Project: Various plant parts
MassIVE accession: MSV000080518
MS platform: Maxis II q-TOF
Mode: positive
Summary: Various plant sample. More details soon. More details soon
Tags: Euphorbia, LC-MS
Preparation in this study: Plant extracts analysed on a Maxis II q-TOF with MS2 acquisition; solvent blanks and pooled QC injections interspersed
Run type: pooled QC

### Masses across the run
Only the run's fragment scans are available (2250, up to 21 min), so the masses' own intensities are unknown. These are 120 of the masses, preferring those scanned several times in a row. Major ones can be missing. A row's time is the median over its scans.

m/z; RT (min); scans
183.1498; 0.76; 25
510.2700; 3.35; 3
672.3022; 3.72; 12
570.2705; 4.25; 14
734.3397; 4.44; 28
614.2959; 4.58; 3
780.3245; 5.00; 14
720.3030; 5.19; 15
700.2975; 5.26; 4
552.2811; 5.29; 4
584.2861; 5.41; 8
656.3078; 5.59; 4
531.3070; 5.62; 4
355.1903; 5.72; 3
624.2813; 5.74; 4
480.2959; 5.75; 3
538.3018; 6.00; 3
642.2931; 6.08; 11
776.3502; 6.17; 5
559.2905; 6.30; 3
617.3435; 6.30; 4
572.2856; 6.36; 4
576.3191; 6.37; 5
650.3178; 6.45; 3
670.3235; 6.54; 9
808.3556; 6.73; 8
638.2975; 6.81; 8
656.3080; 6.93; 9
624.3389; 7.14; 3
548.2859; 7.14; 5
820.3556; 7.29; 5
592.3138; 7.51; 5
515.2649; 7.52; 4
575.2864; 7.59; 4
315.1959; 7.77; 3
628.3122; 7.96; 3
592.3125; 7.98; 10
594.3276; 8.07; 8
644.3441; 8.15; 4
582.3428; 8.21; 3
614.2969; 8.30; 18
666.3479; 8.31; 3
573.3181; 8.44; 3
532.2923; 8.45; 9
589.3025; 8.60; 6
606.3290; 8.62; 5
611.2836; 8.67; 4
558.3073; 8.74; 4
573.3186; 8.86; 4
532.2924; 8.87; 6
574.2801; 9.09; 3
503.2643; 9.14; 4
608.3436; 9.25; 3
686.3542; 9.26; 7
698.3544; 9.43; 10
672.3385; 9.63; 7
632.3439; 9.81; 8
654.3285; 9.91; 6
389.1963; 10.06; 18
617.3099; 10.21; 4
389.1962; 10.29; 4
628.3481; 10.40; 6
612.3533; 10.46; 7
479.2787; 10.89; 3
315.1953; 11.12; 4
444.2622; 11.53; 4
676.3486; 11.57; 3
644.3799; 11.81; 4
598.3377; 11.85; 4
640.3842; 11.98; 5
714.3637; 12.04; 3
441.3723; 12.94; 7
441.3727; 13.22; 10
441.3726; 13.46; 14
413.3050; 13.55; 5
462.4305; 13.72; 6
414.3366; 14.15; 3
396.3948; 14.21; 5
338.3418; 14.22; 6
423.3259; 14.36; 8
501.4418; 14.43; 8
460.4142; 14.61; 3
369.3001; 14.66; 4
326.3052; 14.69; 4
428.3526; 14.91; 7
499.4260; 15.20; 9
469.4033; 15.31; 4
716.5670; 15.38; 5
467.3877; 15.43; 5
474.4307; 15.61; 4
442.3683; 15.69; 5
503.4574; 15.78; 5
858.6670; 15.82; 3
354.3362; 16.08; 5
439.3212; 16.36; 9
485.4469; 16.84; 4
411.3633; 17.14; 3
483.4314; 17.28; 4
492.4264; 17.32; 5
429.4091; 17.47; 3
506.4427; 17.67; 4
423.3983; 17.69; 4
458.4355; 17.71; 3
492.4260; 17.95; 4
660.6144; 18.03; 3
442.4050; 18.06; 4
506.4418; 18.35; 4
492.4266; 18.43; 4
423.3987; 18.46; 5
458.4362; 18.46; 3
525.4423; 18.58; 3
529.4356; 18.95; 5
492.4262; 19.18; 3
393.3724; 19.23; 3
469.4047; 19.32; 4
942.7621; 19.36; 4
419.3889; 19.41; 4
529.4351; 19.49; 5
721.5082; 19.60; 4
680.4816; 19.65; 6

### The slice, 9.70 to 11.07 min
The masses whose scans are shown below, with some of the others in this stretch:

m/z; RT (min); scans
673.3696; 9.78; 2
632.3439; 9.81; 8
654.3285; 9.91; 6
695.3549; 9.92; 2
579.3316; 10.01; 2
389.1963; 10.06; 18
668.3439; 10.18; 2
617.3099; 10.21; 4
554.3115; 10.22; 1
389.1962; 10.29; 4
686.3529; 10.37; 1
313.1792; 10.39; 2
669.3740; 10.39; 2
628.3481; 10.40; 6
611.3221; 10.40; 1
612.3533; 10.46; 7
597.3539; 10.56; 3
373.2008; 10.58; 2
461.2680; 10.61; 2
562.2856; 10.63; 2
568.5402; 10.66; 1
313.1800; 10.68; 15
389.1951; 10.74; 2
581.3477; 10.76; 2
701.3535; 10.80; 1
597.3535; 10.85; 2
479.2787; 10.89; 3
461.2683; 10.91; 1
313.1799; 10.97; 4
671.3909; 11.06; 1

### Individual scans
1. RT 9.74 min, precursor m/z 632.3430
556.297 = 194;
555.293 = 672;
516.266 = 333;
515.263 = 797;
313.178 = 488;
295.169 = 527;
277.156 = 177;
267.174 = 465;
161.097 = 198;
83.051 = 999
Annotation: Composition C34H50NO10+; not identified further. Confidence 1.00. Likely class: Prenol lipids.
Fragment ions: 161.097 C11H13O+; 267.174 C19H23O+; 277.156 C20H21O+; 295.169 C20H23O2+; 313.178 C20H25O3+; 515.263 C29H39O8+; 555.293 C32H43O8+ (loss of C2H7NO2)

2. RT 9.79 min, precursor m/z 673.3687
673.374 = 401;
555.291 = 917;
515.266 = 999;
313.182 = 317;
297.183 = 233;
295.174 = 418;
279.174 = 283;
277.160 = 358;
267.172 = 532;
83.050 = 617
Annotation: Composition C36H53N2O10+; not identified further. Another ion of the same compound would help confirm this. Confidence 0.92.
Fragment ions: 83.050 C5H7O+; 277.160 C20H21O+; 279.174 C20H23O+; 295.174 C13H27O7+; 515.266 C29H39O8+; 673.374 C36H53N2O10+ (precursor)

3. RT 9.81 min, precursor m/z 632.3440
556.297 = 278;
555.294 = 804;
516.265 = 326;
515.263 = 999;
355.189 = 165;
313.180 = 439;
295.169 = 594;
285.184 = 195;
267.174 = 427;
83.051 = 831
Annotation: [M+NH4]+ of C34H46O10; a weak lead is CC=C(C)C(=O)OC1C(C)C(=O)C23CC(C)C(OC(C)=O)C2(C=C(C)C(OC(C)=O)C(OC(=O)C(C)=CC)C2C1C2(C)C)O3 or something close to it. Confidence 0.51. Likely class: Prenol lipids.
Fragment ions: 83.051 C5H7O+; 267.174 C19H23O+; 285.184 C19H25O2+; 295.169 C20H23O2+; 313.180 C20H25O3+; 355.189 C22H27O4+; 515.263 C29H39O8+; 555.294 C32H43O8+ (loss of C2H7NO2)

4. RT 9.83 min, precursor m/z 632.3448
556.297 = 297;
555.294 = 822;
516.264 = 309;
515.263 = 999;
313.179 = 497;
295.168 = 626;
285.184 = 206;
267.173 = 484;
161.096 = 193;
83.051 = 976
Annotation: [M+NH4]+ of C34H46O10; a weak lead is CC=C(C)C(=O)OC1C(C)C(=O)C23CC(C)C(OC(C)=O)C2(C=C(C)C(OC(C)=O)C(OC(=O)C(C)=CC)C2C1C2(C)C)O3 or something close to it. Confidence 0.51. Likely class: Prenol lipids.
Fragment ions: 83.051 C5H7O+; 161.096 C11H13O+; 267.173 C19H23O+; 285.184 C19H25O2+; 295.168 C20H23O2+; 313.179 C20H25O3+; 515.263 C29H39O8+; 555.294 C32H43O8+ (loss of C2H7NO2)

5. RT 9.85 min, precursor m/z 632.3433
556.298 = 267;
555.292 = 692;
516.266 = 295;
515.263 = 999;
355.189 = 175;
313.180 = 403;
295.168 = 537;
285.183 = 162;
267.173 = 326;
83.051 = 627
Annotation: [M+NH4]+ of C34H46O10; a weak lead is CC=C(C)C(=O)OC1C(C)C(=O)C23CC(C)C(OC(C)=O)C2(C=C(C)C(OC(C)=O)C(OC(=O)C(C)=CC)C2C1C2(C)C)O3 or something close to it. Confidence 0.51. Likely class: Prenol lipids.
Fragment ions: 83.051 C5H7O+; 267.173 C19H23O+; 285.183 C19H25O2+; 295.168 C20H23O2+; 313.180 C20H25O3+; 355.189 C22H27O4+; 515.263 C29H39O8+; 555.292 C32H43O8+ (loss of C2H7NO2)

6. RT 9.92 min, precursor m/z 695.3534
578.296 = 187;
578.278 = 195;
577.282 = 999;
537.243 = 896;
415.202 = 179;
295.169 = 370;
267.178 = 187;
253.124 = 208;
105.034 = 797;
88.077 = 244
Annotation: Composition C38H51N2O10+; not identified further. Another ion of the same compound would help confirm this. Confidence 0.92.
Fragment ions: 88.077 C4H10NO+; 105.034 C7H5O+; 253.124 C17H17O2+; 267.178 C12H27O6+; 295.169 C20H23O2+; 577.282 C34H41O8+; 578.278 C33H40NO8+; 578.296 C30H44NO10+

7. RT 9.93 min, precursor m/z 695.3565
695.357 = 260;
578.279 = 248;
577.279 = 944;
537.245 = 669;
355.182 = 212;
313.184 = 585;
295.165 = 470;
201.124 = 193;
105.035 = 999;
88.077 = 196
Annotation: Ion formula probably C38H51N2O10+. Another ion of the same compound would help confirm this. Confidence 0.86.
Fragment ions: 88.077 C4H10NO+; 105.035 C7H5O+; 201.124 C9H17N2O3+; 295.165 C15H23N2O4+; 313.184 C13H29O8+; 578.279 C33H40NO8+; 695.357 C38H51N2O10+ (precursor)

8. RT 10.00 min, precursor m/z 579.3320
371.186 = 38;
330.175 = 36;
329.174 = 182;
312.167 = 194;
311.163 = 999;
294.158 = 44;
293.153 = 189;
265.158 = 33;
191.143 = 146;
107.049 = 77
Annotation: Ion formula probably C35H47O7+. Confidence 0.86.
Fragment ions: 107.049 C7H7O+; 191.143 C13H19O+; 293.153 C20H21O2+; 311.163 C20H23O3+; 329.174 C20H25O4+

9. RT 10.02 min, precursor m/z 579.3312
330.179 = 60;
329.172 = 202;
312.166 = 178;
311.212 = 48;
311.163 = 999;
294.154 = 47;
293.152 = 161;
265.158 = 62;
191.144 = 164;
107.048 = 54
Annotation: Ion formula probably C35H47O7+. Confidence 0.86.
Fragment ions: 107.048 C7H7O+; 191.144 C13H19O+; 265.158 C19H21O+; 293.152 C20H21O2+; 311.163 C20H23O3+; 329.172 C20H25O4+

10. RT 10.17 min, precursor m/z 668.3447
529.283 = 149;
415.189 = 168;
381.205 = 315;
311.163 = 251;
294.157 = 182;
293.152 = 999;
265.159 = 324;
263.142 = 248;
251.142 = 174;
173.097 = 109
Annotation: Ion C37H50NO10+, likely [M+NH4]+ of C37H46O10; structure open. Confidence 0.87. Likely class: Prenol lipids.
Fragment ions: 173.097 C12H13O+; 251.142 C18H19O+; 263.142 C19H19O+; 265.159 C19H21O+; 293.152 C20H21O2+; 311.163 C20H23O3+; 381.205 C24H29O4+; 415.189 C27H27O4+; 529.283 C30H41O8+

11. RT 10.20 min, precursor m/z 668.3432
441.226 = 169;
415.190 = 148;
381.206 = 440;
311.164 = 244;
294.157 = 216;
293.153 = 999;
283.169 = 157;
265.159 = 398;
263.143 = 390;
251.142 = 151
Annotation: Ion C37H50NO10+, likely [M+NH4]+ of C37H46O10; structure open. Confidence 0.87. Likely class: Prenol lipids.
Fragment ions: 251.142 C18H19O+; 263.143 C19H19O+; 265.159 C19H21O+; 283.169 C19H23O2+; 293.153 C20H21O2+; 311.164 C20H23O3+; 381.206 C24H29O4+; 415.190 C27H27O4+; 441.226 C26H33O6+

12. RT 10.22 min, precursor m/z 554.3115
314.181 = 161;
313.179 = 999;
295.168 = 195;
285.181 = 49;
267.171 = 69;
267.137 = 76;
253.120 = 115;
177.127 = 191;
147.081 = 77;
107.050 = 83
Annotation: Ion formula probably C32H44NO7+. Confidence 0.65.
Fragment ions: 107.050 C7H7O+; 147.081 C10H11O+; 177.127 C12H17O+; 253.120 C17H17O2+; 267.137 C18H19O2+; 267.171 C19H23O+; 285.181 C19H25O2+; 295.168 C20H23O2+; 313.179 C20H25O3+

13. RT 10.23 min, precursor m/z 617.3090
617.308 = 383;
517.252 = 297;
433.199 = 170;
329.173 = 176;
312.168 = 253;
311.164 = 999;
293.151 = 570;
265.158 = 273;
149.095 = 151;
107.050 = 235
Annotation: Ion C35H46NaO8+, likely [M+Na]+ of C35H46O8; structure open. Confidence 0.92. Likely class: Prenol lipids. Another ion of the same compound would help confirm this.
Fragment ions: 107.050 C7H7O+; 617.308 C35H46NaO8+ (precursor)

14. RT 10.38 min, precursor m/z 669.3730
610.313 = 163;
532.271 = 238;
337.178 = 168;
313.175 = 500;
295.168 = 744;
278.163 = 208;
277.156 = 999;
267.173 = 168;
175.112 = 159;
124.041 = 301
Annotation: Composition C37H53N2O9+; not identified further. Another ion of the same compound would help confirm this. Confidence 0.91.
Fragment ions: 175.112 C12H15O+; 267.173 C19H23O+; 313.175 C15H25N2O5+

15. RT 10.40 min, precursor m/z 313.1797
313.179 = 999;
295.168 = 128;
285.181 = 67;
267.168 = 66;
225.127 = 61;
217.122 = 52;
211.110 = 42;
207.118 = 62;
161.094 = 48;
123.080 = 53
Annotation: Composition C20H25O3+; not identified further. A better scan would help confirm this. Confidence 0.91.
Fragment ions: 123.080 C8H11O+; 161.094 C11H13O+; 207.118 C16H15+; 211.110 C15H15O+; 217.122 C14H17O2+ (loss of C6H8O); 225.127 C16H17O+ (loss of C4H8O2); 285.181 C19H25O2+ (loss of CO); 295.168 C20H23O2+ (loss of H2O); 313.179 C20H25O3+ (precursor)

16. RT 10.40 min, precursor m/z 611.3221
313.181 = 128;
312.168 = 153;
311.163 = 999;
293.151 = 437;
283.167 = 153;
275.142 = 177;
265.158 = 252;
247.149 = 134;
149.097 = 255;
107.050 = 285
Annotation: Ion C35H47O9+, likely [M+H]+ of C35H46O9; structure open. Confidence 0.86. Likely class: Prenol lipids.
Fragment ions: 107.050 C7H7O+; 149.097 C10H13O+; 247.149 C19H19+; 265.158 C19H21O+; 275.142 C20H19O+; 283.167 C19H23O2+; 293.151 C20H21O2+; 311.163 C20H23O3+; 313.181 C20H25O3+

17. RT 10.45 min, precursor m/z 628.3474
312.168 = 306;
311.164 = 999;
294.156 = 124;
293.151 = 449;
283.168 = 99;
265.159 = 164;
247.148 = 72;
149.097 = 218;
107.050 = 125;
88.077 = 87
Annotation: Elutes with scan 16, and the two masses fit one molecule, C35H46O9, as [M+H]+ there and [M+NH4]+ here. That would make the ion C35H50NO9+.
Fragment ions: 107.050 C7H7O+; 149.097 C10H13O+; 247.148 C19H19+; 265.159 C19H21O+; 283.168 C19H23O2+; 293.151 C20H21O2+; 311.164 C20H23O3+

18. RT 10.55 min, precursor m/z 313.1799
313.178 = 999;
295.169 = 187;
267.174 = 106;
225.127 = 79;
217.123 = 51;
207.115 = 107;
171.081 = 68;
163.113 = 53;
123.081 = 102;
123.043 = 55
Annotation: Composition C20H25O3+; not identified further. A better scan would help confirm this. Confidence 0.97.
Fragment ions: 123.043 C7H7O2+; 123.081 C8H11O+; 163.113 C11H15O+; 171.081 C12H11O+; 207.115 C16H15+; 217.123 C14H17O2+ (loss of C6H8O); 225.127 C16H17O+ (loss of C4H8O2); 267.174 C19H23O+ (loss of CH2O2); 295.169 C20H23O2+ (loss of H2O); 313.178 C20H25O3+ (precursor)

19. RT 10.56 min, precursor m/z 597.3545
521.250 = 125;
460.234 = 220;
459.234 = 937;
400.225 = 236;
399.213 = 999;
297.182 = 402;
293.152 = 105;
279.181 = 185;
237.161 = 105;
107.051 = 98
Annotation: Ion formula probably C35H50NO7+. The selected precursor is its M+1 isotope peak. Confidence 0.52.

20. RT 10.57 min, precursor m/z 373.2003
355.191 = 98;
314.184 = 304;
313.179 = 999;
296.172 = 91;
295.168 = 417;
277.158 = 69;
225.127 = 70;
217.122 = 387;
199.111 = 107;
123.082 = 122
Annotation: Ion C22H29O5+, likely [M+H]+ of C22H28O5; structure open. Confidence 0.83.
Fragment ions: 123.082 C8H11O+; 199.111 C14H15O+; 217.122 C14H17O2+; 225.127 C16H17O+; 277.158 C20H21O+; 295.168 C20H23O2+ (loss of C2H6O3); 313.179 C20H25O3+ (loss of C2H4O2); 355.191 C22H27O4+ (loss of H2O)

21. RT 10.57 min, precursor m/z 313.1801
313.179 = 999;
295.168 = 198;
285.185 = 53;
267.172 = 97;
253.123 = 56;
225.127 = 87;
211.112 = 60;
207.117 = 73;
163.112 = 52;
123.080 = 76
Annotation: Composition C20H25O3+; not identified further. A better scan would help confirm this. Confidence 0.97.
Fragment ions: 123.080 C8H11O+; 163.112 C11H15O+; 207.117 C16H15+; 211.112 C15H15O+; 225.127 C16H17O+ (loss of C4H8O2); 253.123 C17H17O2+ (loss of C3H8O); 267.172 C19H23O+ (loss of CH2O2); 285.185 C19H25O2+ (loss of CO); 295.168 C20H23O2+ (loss of H2O); 313.179 C20H25O3+ (precursor)

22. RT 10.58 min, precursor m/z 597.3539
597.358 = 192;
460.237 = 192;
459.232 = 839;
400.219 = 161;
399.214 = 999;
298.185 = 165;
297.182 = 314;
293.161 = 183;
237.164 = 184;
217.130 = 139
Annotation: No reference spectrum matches. No confident formula.

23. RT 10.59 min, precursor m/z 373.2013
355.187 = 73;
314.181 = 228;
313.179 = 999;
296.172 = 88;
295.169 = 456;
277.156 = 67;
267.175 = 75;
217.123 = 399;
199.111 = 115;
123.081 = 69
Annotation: Ion C22H29O5+, likely [M+H]+ of C22H28O5; structure open. Confidence 0.83.
Fragment ions: 123.081 C8H11O+; 199.111 C14H15O+; 217.123 C14H17O2+; 267.175 C19H23O+; 277.156 C20H21O+; 295.169 C20H23O2+ (loss of C2H6O3); 313.179 C20H25O3+ (loss of C2H4O2); 355.187 C22H27O4+ (loss of H2O)

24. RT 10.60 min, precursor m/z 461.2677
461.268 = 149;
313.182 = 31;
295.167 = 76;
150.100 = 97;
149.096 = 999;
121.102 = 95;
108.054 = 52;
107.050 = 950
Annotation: Ion formula probably C30H37O4+. Another ion of the same compound would help confirm this. Confidence 0.59.
Fragment ions: 107.050 C7H7O+; 121.102 C9H13+; 149.096 C10H13O+; 295.167 C20H23O2+; 461.268 C30H37O4+ (precursor)

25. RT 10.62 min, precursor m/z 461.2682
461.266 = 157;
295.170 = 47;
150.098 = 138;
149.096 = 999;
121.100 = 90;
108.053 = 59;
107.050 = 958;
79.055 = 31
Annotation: Ion formula probably C30H37O4+. Another ion of the same compound would help confirm this. Confidence 0.78.
Fragment ions: 107.050 C7H7O+; 121.100 C9H13+; 149.096 C10H13O+; 295.170 C20H23O2+; 461.266 C30H37O4+ (precursor)

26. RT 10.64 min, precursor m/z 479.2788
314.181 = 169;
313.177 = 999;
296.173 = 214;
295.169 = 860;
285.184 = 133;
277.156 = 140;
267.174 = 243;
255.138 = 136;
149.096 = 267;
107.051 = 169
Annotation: Ion C30H39O5+, likely [M+H]+ of C30H38O5; structure open. Confidence 0.73. Likely class: Prenol lipids. A better scan would help confirm this.
Fragment ions: 107.051 C7H7O+; 149.096 C10H13O+; 255.138 C17H19O2+; 267.174 C19H23O+; 277.156 C20H21O+; 285.184 C19H25O2+; 295.169 C20H23O2+; 313.177 C20H25O3+

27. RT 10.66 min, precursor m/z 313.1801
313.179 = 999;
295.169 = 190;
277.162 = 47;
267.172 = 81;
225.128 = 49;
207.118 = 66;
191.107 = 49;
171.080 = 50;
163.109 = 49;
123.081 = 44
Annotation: Ion formula probably C20H25O3+. A better scan would help confirm this. Confidence 0.87.
Fragment ions: 123.081 C8H11O+; 171.080 C12H11O+; 191.107 C12H15O2+; 207.118 C16H15+; 225.128 C16H17O+ (loss of C4H8O2); 267.172 C19H23O+ (loss of CH2O2); 295.169 C20H23O2+ (loss of H2O); 313.179 C20H25O3+ (precursor)

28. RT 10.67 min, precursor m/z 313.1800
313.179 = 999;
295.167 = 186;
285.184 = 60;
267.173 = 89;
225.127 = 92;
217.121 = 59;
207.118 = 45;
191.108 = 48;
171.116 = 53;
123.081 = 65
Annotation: Ion formula probably C20H25O3+. A better scan would help confirm this. Confidence 0.88.
Fragment ions: 123.081 C8H11O+; 171.116 C13H15+; 191.108 C12H15O2+; 207.118 C16H15+; 217.121 C14H17O2+ (loss of C6H8O); 225.127 C16H17O+ (loss of C4H8O2); 267.173 C19H23O+ (loss of CH2O2); 285.184 C19H25O2+ (loss of CO); 295.167 C20H23O2+ (loss of H2O); 313.179 C20H25O3+ (precursor)

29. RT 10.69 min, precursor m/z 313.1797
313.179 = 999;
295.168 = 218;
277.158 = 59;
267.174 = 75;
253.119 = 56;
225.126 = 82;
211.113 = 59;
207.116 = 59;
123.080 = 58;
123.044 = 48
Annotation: Ion formula probably C20H25O3+. A better scan would help confirm this. Confidence 0.78.
Fragment ions: 123.044 C7H7O2+; 123.080 C8H11O+; 207.116 C16H15+; 211.113 C15H15O+; 225.126 C16H17O+ (loss of C4H8O2); 253.119 C17H17O2+ (loss of C3H8O); 267.174 C19H23O+ (loss of CH2O2); 277.158 C20H21O+ (loss of 2 H2O); 295.168 C20H23O2+ (loss of H2O); 313.179 C20H25O3+ (precursor)

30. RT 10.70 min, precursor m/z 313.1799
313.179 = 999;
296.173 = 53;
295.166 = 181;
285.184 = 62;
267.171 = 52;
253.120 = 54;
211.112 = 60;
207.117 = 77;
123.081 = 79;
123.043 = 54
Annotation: Ion formula probably C20H25O3+. A better scan would help confirm this. Confidence 0.88.
Fragment ions: 123.043 C7H7O2+; 123.081 C8H11O+; 207.117 C16H15+; 211.112 C15H15O+; 253.120 C17H17O2+ (loss of C3H8O); 267.171 C19H23O+ (loss of CH2O2); 285.184 C19H25O2+ (loss of CO); 295.166 C20H23O2+ (loss of H2O); 313.179 C20H25O3+ (precursor)

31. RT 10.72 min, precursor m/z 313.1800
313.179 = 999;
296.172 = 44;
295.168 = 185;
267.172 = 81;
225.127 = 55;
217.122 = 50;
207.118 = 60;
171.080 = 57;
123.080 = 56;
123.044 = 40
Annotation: Ion formula probably C20H25O3+. A better scan would help confirm this. Confidence 0.87.
Fragment ions: 123.044 C7H7O2+; 123.080 C8H11O+; 171.080 C12H11O+; 207.118 C16H15+; 217.122 C14H17O2+ (loss of C6H8O); 225.127 C16H17O+ (loss of C4H8O2); 267.172 C19H23O+ (loss of CH2O2); 295.168 C20H23O2+ (loss of H2O); 313.179 C20H25O3+ (precursor)

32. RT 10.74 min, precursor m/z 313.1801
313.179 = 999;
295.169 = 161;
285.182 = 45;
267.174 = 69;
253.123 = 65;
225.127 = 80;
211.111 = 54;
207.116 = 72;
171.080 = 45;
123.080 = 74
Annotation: Ion formula probably C20H25O3+. A better scan would help confirm this. Confidence 0.86.
Fragment ions: 123.080 C8H11O+; 171.080 C12H11O+; 207.116 C16H15+; 211.111 C15H15O+; 225.127 C16H17O+ (loss of C4H8O2); 253.123 C17H17O2+ (loss of C3H8O); 267.174 C19H23O+ (loss of CH2O2); 285.182 C19H25O2+ (loss of CO); 295.169 C20H23O2+ (loss of H2O); 313.179 C20H25O3+ (precursor)

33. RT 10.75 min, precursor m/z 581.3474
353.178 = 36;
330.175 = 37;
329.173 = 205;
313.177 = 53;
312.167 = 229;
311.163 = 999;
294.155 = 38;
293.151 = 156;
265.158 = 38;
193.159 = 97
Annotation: Composition C35H49O7+; not identified further. Confidence 0.98.
Fragment ions: 193.159 C13H21O+; 293.151 C20H21O2+; 311.163 C20H23O3+; 313.177 C20H25O3+; 329.173 C20H25O4+

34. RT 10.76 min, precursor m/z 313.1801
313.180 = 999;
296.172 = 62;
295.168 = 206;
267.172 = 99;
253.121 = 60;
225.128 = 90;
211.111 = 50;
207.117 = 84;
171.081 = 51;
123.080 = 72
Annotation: Ion formula probably C20H25O3+. A better scan would help confirm this. Confidence 0.83.
Fragment ions: 123.080 C8H11O+; 171.081 C12H11O+; 207.117 C16H15+; 211.111 C15H15O+; 225.128 C16H17O+ (loss of C4H8O2); 253.121 C17H17O2+ (loss of C3H8O); 267.172 C19H23O+ (loss of CH2O2); 295.168 C20H23O2+ (loss of H2O); 313.180 C20H25O3+ (precursor)

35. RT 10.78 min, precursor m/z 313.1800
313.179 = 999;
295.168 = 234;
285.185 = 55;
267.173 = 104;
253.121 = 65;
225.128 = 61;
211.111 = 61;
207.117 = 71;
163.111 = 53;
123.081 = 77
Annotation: Ion formula probably C20H25O3+. A better scan would help confirm this. Confidence 0.85.
Fragment ions: 123.081 C8H11O+; 163.111 C11H15O+; 207.117 C16H15+; 211.111 C15H15O+; 225.128 C16H17O+ (loss of C4H8O2); 253.121 C17H17O2+ (loss of C3H8O); 267.173 C19H23O+ (loss of CH2O2); 285.185 C19H25O2+ (loss of CO); 295.168 C20H23O2+ (loss of H2O); 313.179 C20H25O3+ (precursor)

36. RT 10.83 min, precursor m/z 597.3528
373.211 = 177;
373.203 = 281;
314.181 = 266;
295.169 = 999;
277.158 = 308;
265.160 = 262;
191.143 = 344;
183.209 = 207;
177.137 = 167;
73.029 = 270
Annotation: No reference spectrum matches. No confident formula. Small ions: 73.029 C3H5O2+.

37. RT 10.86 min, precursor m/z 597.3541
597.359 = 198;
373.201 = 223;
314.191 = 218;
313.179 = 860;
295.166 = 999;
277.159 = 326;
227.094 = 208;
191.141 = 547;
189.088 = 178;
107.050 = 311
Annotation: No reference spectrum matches. No confident formula.

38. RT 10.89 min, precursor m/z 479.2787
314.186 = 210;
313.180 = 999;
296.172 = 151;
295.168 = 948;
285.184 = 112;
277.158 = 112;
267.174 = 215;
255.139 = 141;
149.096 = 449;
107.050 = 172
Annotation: Ion C30H39O5+, likely [M+H]+ of C30H38O5; structure open. Confidence 0.72. Likely class: Prenol lipids. A better scan would help confirm this.
Fragment ions: 107.050 C7H7O+; 149.096 C10H13O+; 255.139 C17H19O2+; 267.174 C19H23O+; 277.158 C20H21O+; 285.184 C19H25O2+; 295.168 C20H23O2+; 313.180 C20H25O3+

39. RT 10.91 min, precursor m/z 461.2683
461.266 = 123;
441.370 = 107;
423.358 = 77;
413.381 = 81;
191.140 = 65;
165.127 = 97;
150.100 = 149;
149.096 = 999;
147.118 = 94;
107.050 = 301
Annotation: This mass peaks at the same time as that of scan 26, and together they fit one molecule, C30H38O5, as [M+H]+ there and [M+H-H2O]+ here. The ion is then C30H37O4+.
Fragment ions: 107.050 C7H7O+; 147.118 C11H15+; 149.096 C10H13O+; 165.127 C11H17O+; 461.266 C30H37O4+ (precursor)

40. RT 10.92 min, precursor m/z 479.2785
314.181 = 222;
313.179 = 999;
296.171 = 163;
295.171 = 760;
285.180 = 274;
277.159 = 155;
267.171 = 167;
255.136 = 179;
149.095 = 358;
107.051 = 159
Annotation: Ion C30H39O5+, likely [M+H]+ of C30H38O5; structure open. Confidence 0.71. Likely class: Prenol lipids. A better scan would help confirm this.
Fragment ions: 149.095 C10H13O+; 255.136 C17H19O2+; 267.171 C19H23O+; 277.159 C20H21O+; 295.171 C20H23O2+; 313.179 C20H25O3+

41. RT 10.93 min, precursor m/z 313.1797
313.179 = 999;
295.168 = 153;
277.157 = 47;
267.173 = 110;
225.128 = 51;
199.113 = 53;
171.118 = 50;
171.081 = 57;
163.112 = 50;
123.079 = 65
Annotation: Composition C20H25O3+; not identified further. A better scan would help confirm this. Confidence 0.93.
Fragment ions: 123.079 C8H11O+; 163.112 C11H15O+; 171.081 C12H11O+; 171.118 C13H15+; 199.113 C14H15O+; 225.128 C16H17O+ (loss of C4H8O2); 267.173 C19H23O+ (loss of CH2O2); 277.157 C20H21O+ (loss of 2 H2O); 295.168 C20H23O2+ (loss of H2O); 313.179 C20H25O3+ (precursor)

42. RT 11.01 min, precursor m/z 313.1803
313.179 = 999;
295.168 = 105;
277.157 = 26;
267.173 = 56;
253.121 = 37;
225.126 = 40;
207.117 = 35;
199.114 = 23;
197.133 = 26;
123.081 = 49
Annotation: Ion formula probably C20H25O3+. A better scan would help confirm this. Confidence 0.87.
Fragment ions: 123.081 C8H11O+; 197.133 C15H17+; 207.117 C16H15+; 225.126 C16H17O+ (loss of C4H8O2); 253.121 C17H17O2+ (loss of C3H8O); 267.173 C19H23O+ (loss of CH2O2); 277.157 C20H21O+ (loss of 2 H2O); 295.168 C20H23O2+ (loss of H2O); 313.179 C20H25O3+ (precursor)

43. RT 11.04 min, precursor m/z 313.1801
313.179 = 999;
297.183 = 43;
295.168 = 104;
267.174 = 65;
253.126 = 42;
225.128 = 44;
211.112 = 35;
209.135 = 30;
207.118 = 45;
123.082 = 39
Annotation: Ion formula probably C20H25O3+. A better scan would help confirm this. Confidence 0.85.
Fragment ions: 123.082 C8H11O+; 207.118 C16H15+; 211.112 C15H15O+; 225.128 C16H17O+ (loss of C4H8O2); 267.174 C19H23O+ (loss of CH2O2); 295.168 C20H23O2+ (loss of H2O); 313.179 C20H25O3+ (precursor)

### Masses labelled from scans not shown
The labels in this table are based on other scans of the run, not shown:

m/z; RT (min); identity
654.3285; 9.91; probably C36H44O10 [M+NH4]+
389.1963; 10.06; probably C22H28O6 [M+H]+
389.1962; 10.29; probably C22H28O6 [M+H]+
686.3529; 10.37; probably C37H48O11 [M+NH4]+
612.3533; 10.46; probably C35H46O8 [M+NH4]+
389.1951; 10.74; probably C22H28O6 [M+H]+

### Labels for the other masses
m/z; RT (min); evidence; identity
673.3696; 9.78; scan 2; probably C36H53N2O10+
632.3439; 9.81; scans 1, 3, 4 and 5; tentatively CC=C(C)C(=O)OC1C(C)C(=O)C23CC(C)C(OC(C)=O)C2(C=C(C)C(OC(C)=O)C(OC(=O)C(C)=CC)C2C1C2(C)C)O3 or an isomer, C34H46O10 [M+NH4]+
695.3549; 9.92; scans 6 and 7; probably C38H51N2O10+
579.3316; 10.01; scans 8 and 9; tentatively C35H47O7+
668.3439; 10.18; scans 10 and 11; probably C37H46O10 [M+NH4]+
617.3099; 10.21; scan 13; probably C35H46O8 [M+Na]+
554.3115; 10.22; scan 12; tentatively C32H44NO7+
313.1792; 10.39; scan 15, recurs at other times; probably C20H25O3+ (perhaps background, or a peak's tail)
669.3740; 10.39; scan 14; probably C37H53N2O9+
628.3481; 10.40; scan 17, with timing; probably [M+NH4]+ of the molecule that gives 611.3221 (C35H46O9)
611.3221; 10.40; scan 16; probably C35H46O9 [M+H]+
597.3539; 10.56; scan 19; perhaps an isotope peak of C35H50NO7+
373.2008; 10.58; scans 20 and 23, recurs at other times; probably C22H28O5 [M+H]+ (perhaps background, or a peak's tail)
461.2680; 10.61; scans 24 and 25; tentatively C30H37O4+
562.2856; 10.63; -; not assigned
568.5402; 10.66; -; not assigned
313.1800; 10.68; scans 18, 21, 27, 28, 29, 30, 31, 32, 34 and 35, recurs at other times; probably C20H25O3+ (perhaps background, or a peak's tail)
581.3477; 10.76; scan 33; C35H49O7+
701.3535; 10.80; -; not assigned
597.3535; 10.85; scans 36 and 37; not assigned
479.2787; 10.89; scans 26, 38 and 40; probably C30H38O5 [M+H]+
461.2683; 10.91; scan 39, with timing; probably [M+H-H2O]+ of the molecule that gives 479.2787 (C30H38O5)
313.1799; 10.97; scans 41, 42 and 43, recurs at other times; probably C20H25O3+ (perhaps background, or a peak's tail)
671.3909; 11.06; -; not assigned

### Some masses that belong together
- At 10.40 min, 2 masses probably come from one molecule, C35H46O9: 611.3221 [M+H]+ and 628.3481 [M+NH4]+.
- At 10.89 min, 2 masses probably come from one molecule, C30H38O5: 479.2787 [M+H]+ and 461.2683 [M+H-H2O]+.